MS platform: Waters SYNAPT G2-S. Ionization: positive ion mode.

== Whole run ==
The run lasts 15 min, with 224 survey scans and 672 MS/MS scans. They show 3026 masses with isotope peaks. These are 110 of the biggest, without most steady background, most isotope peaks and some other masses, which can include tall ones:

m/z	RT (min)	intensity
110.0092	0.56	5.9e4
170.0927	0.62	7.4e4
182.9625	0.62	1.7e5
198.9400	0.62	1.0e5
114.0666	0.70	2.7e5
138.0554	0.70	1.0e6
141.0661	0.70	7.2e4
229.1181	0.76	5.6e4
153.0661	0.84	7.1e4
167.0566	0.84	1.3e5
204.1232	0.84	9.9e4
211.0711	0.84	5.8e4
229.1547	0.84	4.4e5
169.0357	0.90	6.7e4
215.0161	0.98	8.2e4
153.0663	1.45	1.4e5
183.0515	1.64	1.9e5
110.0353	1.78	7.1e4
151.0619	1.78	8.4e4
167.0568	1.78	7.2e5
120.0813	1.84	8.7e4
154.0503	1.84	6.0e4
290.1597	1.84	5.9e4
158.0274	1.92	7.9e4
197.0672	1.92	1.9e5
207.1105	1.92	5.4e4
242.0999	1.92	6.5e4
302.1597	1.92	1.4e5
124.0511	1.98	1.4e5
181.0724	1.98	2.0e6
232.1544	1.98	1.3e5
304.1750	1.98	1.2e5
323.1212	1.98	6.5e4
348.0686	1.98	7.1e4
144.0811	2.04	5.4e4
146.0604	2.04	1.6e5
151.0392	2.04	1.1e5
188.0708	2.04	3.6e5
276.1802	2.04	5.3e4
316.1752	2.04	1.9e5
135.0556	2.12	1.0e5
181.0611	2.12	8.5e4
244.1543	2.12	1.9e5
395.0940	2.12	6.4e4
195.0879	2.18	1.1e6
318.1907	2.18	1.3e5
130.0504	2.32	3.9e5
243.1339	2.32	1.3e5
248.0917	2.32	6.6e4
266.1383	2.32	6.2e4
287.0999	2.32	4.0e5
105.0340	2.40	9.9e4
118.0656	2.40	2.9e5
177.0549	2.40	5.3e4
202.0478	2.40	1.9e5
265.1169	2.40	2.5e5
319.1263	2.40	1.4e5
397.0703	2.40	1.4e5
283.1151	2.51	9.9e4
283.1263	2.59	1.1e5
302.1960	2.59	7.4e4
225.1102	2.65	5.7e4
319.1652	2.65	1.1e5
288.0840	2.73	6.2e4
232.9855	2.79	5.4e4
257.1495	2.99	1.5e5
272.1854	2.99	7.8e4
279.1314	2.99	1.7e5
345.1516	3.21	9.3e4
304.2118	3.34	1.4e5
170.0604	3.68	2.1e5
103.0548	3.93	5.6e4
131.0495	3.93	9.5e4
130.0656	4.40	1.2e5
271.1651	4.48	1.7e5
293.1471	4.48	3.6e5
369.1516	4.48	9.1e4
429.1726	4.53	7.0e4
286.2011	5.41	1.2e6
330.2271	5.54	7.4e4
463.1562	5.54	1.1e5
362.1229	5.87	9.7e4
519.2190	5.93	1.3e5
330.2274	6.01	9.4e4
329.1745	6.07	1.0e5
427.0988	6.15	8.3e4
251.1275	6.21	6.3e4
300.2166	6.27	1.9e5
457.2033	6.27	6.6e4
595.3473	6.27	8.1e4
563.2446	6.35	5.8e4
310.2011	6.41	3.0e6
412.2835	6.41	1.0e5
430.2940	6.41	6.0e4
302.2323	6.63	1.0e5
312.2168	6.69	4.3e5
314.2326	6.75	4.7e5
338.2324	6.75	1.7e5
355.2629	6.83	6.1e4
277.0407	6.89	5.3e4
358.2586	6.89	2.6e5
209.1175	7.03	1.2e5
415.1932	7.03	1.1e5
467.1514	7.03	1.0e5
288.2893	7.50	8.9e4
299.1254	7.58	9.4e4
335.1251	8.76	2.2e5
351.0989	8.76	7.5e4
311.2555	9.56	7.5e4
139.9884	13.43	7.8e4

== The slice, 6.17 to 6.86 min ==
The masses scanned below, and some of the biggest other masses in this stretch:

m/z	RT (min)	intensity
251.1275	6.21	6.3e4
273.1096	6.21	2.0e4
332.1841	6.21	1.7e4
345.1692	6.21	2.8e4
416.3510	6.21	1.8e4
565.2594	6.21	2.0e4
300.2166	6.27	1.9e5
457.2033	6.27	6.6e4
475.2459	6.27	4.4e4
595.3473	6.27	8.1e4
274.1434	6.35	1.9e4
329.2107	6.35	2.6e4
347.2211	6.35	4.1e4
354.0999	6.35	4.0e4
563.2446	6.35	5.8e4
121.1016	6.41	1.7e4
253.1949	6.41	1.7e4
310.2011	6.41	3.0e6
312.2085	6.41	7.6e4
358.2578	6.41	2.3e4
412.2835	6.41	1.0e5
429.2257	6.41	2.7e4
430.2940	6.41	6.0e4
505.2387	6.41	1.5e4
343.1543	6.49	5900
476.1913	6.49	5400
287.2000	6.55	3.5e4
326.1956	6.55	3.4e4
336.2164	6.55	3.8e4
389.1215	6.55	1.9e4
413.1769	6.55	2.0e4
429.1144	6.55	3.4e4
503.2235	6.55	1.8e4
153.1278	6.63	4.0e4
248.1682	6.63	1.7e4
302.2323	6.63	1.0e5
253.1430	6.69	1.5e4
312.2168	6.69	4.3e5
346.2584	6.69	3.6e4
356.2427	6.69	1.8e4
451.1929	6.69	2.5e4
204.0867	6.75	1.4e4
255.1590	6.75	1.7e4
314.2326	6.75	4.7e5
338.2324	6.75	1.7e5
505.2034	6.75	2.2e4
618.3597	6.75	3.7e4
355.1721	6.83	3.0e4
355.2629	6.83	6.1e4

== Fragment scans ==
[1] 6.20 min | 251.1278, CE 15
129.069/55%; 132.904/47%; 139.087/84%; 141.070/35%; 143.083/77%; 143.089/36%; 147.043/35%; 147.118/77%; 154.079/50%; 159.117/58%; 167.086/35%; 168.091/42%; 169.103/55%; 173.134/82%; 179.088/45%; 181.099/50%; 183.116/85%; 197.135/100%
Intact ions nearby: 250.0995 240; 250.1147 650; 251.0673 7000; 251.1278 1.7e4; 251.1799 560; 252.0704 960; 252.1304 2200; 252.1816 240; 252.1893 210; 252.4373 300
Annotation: Best ion formula, uncertain: C14H19O4+. Much of the strong signal is not assigned to this ion.

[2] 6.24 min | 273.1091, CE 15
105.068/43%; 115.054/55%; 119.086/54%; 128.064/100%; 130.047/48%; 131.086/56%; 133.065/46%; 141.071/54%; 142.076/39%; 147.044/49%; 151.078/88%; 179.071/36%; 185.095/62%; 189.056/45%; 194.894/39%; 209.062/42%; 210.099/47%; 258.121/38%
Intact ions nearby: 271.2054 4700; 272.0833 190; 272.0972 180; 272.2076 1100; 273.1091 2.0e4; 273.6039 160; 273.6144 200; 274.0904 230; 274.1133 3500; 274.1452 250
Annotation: Best ion formula, uncertain: C14H18NaO4+. This ion alone may not settle the call. Much of the strong signal is not assigned to this ion.

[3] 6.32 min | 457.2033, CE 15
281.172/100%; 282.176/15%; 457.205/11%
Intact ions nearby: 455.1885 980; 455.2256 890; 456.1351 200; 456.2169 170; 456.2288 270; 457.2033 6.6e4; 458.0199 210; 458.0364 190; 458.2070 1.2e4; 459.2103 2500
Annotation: Precursor loses C6H8O6 to 281.172.

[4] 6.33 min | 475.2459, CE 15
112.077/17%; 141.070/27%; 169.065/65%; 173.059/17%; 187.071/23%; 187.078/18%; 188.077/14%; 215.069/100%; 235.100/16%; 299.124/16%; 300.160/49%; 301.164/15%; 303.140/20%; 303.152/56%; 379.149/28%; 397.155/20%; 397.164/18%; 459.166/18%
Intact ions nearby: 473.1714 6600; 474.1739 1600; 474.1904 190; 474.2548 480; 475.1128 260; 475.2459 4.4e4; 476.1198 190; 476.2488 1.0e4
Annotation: Ion C22H39N2O7S+, likely [M+H]+ of C22H38N2O7S; structure open. A better scan would help confirm this.
Candidates for C22H38N2O7S [M+H]+, with the chance of each:
  CCCCCC=CC(CC(=O)OC(CC(=O)[O-])C[N+](C)(C)C)SCC(NC(C)=O)C(=O)O (in silico), p=0.12
  other, p=0.88
Annotated peaks:
  112.077 C6H10NO+
  141.070 C11H9+
  173.059 C11H9O2+
  187.071 C7H11N2O4+
  187.078 C9H15O2S+
  235.100 C10H19O4S+
  299.124 C13H19N2O6+
  303.140 C13H23N2O4S+

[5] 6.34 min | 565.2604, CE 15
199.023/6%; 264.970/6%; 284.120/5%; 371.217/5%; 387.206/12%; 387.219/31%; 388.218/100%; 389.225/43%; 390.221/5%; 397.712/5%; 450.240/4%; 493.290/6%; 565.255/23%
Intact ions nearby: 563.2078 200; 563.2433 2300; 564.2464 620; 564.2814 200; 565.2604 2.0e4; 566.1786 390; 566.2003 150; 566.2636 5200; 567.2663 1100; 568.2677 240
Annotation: Best ion formula, uncertain: C27H42NaO11+. A better scan would help confirm this. Much of the strong signal is not assigned to this ion.

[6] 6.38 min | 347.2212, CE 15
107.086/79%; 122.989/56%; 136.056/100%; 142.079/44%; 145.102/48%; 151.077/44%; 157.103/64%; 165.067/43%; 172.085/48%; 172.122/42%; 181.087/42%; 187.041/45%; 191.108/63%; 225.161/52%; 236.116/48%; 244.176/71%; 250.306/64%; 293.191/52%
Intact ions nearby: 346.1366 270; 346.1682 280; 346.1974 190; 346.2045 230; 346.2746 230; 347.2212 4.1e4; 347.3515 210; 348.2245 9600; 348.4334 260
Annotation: Ion formula C21H31O4+; adduct and structure open. A better scan would help confirm this. Much of the strong signal is not assigned to this ion.

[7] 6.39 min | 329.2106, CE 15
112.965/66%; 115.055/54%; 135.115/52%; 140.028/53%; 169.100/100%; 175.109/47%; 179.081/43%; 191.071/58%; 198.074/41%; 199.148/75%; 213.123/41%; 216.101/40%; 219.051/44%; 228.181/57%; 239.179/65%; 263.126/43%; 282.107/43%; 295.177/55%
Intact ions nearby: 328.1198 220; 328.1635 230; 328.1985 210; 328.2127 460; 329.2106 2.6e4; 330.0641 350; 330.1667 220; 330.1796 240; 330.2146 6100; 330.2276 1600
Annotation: Best ion formula, uncertain: C21H29O3+. Much of the strong signal is not assigned to this ion.

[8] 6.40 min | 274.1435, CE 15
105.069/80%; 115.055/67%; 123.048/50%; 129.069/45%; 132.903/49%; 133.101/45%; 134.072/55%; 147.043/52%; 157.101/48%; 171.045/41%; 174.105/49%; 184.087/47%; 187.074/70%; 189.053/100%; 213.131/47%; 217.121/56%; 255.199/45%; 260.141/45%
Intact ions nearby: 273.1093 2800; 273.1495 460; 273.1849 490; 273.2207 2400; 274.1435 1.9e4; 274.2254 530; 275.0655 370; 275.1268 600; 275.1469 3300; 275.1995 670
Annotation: Best ion formula, uncertain: C16H20NO3+.
Annotated peaks:
  105.069 C8H9+
  115.055 C9H7+
  129.069 C10H9+
  133.101 C10H13+
  147.043 C9H7O2+
  157.101 C12H13+
  171.045 C11H7O2+
  187.074 C12H11O2+ loss of C4H9NO
  189.053 C11H9O3+ loss of C5H11N
  217.121 C14H17O2+ loss of C2H3NO

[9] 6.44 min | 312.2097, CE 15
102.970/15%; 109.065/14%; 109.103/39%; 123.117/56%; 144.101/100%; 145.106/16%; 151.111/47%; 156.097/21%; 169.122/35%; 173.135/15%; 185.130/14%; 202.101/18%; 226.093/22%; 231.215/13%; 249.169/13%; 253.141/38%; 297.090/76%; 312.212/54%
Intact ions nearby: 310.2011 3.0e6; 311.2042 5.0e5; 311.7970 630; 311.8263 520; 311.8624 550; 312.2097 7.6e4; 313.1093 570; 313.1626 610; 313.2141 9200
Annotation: Small ions: 123.117 C9H15+.

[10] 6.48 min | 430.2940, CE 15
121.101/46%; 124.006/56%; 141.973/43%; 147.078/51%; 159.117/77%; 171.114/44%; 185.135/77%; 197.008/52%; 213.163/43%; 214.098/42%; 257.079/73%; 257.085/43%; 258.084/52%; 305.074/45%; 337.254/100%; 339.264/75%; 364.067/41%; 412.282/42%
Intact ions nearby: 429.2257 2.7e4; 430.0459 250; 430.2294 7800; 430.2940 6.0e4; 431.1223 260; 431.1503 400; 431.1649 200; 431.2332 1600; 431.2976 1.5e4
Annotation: Best ion formula, uncertain: C26H40NO4+. Much of the strong signal is not assigned to this ion.

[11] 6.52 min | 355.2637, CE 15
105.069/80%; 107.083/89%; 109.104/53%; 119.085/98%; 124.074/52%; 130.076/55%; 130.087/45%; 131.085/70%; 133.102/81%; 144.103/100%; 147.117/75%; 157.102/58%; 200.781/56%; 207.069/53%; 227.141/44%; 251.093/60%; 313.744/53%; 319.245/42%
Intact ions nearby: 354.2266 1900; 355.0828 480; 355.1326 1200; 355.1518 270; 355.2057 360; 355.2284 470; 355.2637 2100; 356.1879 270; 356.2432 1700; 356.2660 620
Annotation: Best ion formula, uncertain: C24H35O2+. Much of the strong signal is not assigned to this ion. The spectrum may be mixed.

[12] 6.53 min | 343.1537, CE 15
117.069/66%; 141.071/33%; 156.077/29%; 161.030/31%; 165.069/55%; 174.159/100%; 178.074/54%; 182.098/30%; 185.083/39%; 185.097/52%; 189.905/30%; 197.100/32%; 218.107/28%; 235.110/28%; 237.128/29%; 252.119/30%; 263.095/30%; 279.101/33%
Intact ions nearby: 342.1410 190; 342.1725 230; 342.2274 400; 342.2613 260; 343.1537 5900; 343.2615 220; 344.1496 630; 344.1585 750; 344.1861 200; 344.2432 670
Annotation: Best ion formula, uncertain: C20H23O5+. A better scan would help confirm this. Much of the strong signal is not assigned to this ion.

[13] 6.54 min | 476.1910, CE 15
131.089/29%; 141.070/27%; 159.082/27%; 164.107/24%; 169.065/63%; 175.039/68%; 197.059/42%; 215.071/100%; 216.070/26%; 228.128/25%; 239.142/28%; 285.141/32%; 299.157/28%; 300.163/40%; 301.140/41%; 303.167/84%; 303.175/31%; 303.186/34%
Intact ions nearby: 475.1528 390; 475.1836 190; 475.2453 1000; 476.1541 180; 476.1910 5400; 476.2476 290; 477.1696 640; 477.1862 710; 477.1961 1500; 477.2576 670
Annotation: Small ions: 141.070 C11H9+.

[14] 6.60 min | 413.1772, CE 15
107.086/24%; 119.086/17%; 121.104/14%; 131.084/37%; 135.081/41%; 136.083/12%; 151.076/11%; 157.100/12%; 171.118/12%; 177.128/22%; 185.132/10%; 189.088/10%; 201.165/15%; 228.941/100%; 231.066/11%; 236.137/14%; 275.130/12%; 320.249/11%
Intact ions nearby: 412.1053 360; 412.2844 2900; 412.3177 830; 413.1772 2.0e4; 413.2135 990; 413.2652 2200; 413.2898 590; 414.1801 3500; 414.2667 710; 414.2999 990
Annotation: Small ions: 119.086 C9H11+, 107.086 C8H11+.

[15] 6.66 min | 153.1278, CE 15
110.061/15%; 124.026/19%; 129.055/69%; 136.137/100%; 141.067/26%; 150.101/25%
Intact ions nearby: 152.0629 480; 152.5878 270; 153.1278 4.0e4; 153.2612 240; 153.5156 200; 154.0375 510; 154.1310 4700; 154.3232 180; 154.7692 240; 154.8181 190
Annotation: Best ion formula, uncertain: C10H17O+. A better scan would help confirm this. Much of the strong signal is not assigned to this ion.

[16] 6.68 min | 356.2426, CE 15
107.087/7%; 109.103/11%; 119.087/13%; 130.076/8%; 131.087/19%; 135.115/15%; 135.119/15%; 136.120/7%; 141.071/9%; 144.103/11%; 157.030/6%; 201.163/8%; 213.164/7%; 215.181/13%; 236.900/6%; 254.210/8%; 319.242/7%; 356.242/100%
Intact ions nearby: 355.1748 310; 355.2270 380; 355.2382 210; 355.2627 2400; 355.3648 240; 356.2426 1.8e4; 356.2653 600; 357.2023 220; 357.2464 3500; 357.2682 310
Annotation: Best ion formula, uncertain: C19H34NO5+. A better scan would help confirm this.

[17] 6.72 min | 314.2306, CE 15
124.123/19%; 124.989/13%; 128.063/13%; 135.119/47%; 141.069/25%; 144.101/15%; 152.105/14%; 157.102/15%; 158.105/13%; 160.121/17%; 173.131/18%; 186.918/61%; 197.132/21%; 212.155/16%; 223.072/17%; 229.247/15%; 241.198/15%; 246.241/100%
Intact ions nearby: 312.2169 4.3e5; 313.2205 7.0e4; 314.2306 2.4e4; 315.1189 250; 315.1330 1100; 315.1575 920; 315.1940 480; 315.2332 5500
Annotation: Ion formula C17H32NO4+; adduct and structure open. A better scan would help confirm this. Much of the strong signal is not assigned to this ion.

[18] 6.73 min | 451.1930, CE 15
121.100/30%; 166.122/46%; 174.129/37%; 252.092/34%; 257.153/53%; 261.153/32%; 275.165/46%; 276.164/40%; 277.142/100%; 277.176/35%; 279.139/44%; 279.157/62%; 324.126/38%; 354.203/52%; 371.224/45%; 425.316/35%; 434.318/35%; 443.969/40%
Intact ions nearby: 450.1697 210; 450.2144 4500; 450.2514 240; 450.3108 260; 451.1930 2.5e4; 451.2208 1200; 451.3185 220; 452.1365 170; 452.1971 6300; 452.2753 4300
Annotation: Small ions: 174.129 C12H16N+.

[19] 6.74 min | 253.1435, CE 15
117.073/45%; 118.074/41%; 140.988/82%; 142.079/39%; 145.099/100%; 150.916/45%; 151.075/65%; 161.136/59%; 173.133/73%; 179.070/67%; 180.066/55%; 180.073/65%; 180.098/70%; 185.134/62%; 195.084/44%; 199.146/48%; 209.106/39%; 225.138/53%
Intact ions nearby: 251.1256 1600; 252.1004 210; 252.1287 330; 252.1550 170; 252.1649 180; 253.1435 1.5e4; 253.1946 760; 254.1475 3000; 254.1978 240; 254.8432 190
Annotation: Best ion formula, uncertain: C14H21O4+. A better scan would help confirm this. Much of the strong signal is not assigned to this ion.

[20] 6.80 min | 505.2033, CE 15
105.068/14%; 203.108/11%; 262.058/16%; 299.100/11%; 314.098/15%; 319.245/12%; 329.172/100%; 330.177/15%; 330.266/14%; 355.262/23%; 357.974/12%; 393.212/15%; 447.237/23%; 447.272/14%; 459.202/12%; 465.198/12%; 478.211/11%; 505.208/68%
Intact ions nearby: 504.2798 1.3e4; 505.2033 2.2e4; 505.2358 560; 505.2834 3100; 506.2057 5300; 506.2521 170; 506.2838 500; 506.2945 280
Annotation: Ion C24H34NaO10+, likely [M+Na]+ of C24H34O10; structure open. A better scan would help confirm this.
Annotated peaks:
  203.108 C13H15O2+
  299.100 C10H19O10+
  329.172 C18H26NaO4+
  459.202 C23H32NaO8+ loss of CH2O2
  505.208 precursor

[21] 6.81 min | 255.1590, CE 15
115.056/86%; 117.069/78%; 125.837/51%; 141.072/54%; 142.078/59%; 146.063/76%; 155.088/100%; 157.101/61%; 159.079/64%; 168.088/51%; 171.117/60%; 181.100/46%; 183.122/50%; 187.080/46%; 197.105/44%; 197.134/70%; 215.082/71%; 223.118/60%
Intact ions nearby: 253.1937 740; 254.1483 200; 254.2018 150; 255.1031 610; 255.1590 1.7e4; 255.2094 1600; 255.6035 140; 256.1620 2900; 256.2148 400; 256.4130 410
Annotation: Ion formula C14H23O4+; adduct and structure open. Possibly formed in the source. Much of the strong signal is not assigned to this ion.

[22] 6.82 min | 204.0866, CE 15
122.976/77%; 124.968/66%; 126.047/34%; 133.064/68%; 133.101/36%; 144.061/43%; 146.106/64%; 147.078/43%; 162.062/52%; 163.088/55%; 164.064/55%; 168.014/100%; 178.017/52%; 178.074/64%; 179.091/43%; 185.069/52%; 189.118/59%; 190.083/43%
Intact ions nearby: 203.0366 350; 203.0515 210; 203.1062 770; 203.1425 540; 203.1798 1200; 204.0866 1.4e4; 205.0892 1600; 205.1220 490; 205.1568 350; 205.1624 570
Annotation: Ion formula C8H14NO5+; adduct and structure open. A better scan would help confirm this. Much of the strong signal is not assigned to this ion.

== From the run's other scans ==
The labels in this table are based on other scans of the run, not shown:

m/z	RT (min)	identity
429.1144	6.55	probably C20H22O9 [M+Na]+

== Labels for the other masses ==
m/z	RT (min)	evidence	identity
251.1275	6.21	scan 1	tentatively C14H19O4+ (the spectrum may be mixed)
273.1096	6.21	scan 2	tentatively C14H18NaO4+ (the spectrum may be mixed)
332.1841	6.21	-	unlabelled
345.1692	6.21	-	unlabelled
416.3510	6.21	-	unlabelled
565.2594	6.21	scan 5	tentatively C27H42NaO11+ (the spectrum may be mixed)
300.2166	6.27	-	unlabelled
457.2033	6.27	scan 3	unlabelled
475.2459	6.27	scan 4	probably C22H38N2O7S [M+H]+
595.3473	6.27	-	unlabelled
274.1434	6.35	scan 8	tentatively C16H20NO3+
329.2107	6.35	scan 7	tentatively C21H29O3+ (the spectrum may be mixed)
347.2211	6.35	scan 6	probably C21H31O4+ (the spectrum may be mixed)
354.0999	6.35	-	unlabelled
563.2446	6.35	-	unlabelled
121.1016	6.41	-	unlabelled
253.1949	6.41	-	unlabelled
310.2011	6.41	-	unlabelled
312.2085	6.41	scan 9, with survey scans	probably an isotope peak of 310.2011
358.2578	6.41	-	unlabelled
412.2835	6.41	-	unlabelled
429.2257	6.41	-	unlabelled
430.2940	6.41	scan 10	tentatively C26H40NO4+ (the spectrum may be mixed)
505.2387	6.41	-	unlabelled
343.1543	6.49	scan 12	tentatively C20H23O5+ (the spectrum may be mixed)
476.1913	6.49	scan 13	unlabelled
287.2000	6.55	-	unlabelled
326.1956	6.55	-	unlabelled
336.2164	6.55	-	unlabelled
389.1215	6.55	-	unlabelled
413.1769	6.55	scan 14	unlabelled
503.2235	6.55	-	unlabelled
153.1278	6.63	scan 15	tentatively C10H17O+ (the spectrum may be mixed)
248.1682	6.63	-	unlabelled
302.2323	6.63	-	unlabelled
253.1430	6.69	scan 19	tentatively C14H21O4+ (the spectrum may be mixed)
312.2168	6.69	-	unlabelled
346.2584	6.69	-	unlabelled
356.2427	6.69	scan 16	tentatively C19H34NO5+
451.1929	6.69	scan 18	unlabelled
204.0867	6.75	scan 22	probably C8H14NO5+ (the spectrum may be mixed)
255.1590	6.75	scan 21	probably C14H23O4+ (the spectrum may be mixed)
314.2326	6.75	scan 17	probably C17H32NO4+ (the spectrum may be mixed)
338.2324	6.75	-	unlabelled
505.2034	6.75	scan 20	probably C24H34O10 [M+Na]+
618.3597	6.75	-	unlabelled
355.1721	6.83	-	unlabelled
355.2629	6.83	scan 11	tentatively C24H35O2+ (the spectrum may be mixed)